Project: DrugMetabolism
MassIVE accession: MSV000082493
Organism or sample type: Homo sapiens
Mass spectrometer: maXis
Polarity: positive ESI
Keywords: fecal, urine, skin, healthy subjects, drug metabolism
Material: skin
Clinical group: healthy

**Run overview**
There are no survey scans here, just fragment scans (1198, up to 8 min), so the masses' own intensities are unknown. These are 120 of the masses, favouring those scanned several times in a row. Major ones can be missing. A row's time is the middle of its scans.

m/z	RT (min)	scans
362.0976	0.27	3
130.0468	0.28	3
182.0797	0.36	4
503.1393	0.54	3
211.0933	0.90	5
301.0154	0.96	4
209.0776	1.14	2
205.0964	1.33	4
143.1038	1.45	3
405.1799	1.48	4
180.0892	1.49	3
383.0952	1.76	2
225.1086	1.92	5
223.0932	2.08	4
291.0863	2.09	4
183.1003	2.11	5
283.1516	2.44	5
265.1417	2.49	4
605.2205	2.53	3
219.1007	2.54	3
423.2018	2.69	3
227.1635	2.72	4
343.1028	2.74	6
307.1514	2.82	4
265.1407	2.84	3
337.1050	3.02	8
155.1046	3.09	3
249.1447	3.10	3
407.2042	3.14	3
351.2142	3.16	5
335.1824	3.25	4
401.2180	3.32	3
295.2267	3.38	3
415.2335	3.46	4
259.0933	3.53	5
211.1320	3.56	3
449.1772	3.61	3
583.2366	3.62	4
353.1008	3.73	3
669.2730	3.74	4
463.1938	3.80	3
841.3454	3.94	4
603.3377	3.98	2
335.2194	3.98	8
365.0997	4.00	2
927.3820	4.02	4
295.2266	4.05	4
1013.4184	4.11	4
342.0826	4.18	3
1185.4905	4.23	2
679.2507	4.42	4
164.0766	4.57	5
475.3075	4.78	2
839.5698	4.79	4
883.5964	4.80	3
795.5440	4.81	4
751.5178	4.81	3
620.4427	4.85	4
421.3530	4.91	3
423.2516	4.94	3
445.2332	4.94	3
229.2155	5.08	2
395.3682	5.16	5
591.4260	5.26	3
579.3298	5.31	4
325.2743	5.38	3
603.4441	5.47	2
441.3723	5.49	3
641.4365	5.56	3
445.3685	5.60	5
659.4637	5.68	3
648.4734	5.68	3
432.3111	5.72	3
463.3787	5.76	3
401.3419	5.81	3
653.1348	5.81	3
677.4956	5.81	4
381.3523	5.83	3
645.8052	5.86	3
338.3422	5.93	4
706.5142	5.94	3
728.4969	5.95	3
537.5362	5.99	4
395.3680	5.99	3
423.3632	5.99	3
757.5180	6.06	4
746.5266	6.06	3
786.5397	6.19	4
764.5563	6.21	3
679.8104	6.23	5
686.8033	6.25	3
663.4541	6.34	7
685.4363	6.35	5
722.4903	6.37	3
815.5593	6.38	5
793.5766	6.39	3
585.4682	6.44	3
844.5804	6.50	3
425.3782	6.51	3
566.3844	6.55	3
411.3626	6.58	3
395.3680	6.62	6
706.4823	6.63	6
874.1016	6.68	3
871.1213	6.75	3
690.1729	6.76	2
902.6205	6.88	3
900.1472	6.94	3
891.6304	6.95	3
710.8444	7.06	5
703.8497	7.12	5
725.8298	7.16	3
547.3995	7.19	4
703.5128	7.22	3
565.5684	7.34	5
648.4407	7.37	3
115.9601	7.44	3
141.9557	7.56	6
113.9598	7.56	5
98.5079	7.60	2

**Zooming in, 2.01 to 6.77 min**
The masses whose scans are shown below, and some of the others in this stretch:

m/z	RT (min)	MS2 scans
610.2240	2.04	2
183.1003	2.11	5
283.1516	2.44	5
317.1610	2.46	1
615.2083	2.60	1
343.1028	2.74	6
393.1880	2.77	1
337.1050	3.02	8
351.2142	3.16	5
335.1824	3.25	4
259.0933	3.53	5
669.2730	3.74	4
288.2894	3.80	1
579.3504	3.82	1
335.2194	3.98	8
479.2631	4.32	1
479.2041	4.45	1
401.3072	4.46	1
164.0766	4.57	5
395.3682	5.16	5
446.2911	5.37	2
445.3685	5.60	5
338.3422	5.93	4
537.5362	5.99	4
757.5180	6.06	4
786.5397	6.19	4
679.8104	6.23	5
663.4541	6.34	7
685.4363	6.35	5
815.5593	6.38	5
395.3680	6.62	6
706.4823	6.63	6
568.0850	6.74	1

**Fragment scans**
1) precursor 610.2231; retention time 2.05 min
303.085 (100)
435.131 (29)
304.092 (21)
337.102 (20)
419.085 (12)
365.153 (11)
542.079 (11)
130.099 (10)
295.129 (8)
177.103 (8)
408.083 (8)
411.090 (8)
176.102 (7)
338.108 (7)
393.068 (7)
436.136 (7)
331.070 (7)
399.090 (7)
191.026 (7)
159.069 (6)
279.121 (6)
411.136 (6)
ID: Ranked ion formulas (unconfirmed): C25H41NO14P+, score 0.22.

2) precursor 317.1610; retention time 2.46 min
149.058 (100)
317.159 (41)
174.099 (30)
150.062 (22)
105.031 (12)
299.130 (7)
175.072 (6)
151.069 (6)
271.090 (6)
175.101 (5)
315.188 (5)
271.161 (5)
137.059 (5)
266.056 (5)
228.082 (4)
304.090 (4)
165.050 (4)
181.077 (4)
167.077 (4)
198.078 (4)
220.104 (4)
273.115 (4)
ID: Ranked ion formulas (unconfirmed): C14H26N2O4P+, score 0.11.

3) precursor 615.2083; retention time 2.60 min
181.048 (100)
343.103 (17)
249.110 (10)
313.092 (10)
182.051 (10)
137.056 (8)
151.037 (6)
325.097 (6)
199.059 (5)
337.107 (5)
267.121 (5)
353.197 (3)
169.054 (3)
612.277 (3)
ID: Tentative composition C31H35O13+. This scan alone may not settle the call.
Assigned peaks:
- 343.103 C15H19O9+
- 337.107 C20H17O5+
- 313.092 C14H17O8+
- 267.121 C14H19O5+
- 249.110 C14H17O4+
- 199.059 C9H11O5+
- 181.048 C9H9O4+
- 151.037 C8H7O3+

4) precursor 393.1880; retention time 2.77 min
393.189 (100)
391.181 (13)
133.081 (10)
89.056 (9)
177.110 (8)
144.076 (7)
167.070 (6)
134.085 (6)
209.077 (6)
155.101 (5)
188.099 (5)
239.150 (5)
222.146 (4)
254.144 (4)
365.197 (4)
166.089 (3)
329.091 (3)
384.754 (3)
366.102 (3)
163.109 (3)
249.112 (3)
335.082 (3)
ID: Tentative composition C21H29O7+. This scan alone may not settle the call.

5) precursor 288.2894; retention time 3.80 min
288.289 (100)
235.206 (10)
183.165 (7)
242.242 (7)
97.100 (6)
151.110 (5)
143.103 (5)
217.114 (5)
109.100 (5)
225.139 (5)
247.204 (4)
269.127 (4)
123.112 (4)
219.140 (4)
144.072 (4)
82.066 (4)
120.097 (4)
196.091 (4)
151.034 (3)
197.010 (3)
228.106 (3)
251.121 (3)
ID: Tentative composition C17H38NO2+. This scan alone may not settle the call.

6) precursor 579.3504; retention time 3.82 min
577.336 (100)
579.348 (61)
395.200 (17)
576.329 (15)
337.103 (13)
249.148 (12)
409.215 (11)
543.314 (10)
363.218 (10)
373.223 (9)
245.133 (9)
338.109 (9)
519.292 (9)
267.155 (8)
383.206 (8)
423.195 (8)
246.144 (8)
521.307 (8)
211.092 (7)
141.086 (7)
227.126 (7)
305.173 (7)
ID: No confident match or formula.

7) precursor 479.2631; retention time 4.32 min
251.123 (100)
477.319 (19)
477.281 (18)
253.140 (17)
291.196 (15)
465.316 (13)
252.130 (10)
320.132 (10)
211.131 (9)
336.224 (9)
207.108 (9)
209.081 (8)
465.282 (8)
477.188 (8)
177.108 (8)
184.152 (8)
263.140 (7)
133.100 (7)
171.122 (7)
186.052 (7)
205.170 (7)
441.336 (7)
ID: [2M+Na]+ of C12H20O4; best candidate, uncertain: Dibutyl maleate, CCCCOC(=O)C=CC(=O)OCCCC. This ion alone may not settle the call.
Assigned peaks:
- 291.196 C18H27O3+
- 251.123 C12H20NaO4+
- 209.081 C11H13O4+

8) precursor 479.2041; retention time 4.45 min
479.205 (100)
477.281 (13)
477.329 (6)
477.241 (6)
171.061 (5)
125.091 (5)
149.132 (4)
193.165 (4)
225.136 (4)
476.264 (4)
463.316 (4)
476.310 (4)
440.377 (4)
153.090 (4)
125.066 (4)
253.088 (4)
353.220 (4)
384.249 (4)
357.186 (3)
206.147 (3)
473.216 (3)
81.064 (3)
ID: Low-mass fragments fit 149.132 C11H17+.

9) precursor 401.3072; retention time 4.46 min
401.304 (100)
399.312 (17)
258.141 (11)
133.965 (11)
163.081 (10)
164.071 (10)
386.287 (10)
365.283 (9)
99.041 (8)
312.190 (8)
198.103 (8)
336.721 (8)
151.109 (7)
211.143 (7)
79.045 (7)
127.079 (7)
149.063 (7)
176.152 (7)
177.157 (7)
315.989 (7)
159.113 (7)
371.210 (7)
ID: Tentative composition C26H41O3+. This scan alone may not settle the call.

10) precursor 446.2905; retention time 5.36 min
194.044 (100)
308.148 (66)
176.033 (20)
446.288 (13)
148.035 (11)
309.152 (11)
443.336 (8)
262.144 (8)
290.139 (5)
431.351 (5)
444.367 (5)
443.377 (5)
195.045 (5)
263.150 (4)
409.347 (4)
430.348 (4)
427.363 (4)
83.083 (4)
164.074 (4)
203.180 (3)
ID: Ranked ion formulas (unconfirmed): C26H40NO5+, score 0.43.

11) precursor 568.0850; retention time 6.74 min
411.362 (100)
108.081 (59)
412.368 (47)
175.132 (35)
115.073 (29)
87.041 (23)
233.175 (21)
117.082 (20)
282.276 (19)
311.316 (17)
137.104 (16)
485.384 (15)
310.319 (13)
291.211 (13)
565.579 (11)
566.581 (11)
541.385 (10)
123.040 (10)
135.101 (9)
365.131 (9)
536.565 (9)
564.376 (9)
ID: Low-mass fragments fit 135.101 C6H15O3+, 108.081 C7H10N+.

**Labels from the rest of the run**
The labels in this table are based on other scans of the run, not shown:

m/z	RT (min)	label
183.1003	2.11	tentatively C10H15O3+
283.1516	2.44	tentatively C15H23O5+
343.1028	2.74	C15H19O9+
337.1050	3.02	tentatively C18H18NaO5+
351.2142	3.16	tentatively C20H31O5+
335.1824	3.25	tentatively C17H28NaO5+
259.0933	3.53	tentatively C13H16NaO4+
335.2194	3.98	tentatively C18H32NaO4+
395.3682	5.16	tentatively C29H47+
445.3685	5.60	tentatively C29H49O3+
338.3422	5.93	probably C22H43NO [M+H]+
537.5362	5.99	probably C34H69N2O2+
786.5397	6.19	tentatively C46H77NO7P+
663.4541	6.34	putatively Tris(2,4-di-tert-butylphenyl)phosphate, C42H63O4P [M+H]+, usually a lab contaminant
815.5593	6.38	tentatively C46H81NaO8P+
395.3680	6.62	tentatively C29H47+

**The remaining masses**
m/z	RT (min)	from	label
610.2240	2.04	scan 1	unassigned
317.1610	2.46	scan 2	unassigned
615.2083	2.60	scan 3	tentatively C31H35O13+
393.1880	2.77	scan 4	tentatively C21H29O7+
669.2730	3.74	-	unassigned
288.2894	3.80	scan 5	tentatively C17H38NO2+
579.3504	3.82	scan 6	unassigned
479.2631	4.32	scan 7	tentatively Dibutyl maleate, C12H20O4 [2M+Na]+, usually a lab contaminant
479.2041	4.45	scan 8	unassigned
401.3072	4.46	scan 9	tentatively C26H41O3+
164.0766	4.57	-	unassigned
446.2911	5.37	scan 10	unassigned
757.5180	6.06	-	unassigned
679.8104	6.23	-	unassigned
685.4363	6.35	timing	probably [M+Na]+ of the molecule that gives 663.4541 (putatively Tris(2,4-di-tert-butylphenyl)phosphate), usually a lab contaminant
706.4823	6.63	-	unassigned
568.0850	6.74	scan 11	unassigned

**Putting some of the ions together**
- At 6.34 min, 2 masses probably come from one molecule, putatively Tris(2,4-di-tert-butylphenyl)phosphate (C42H63O4P), usually a lab contaminant: 663.4541 [M+H]+ and 685.4363 [M+Na]+.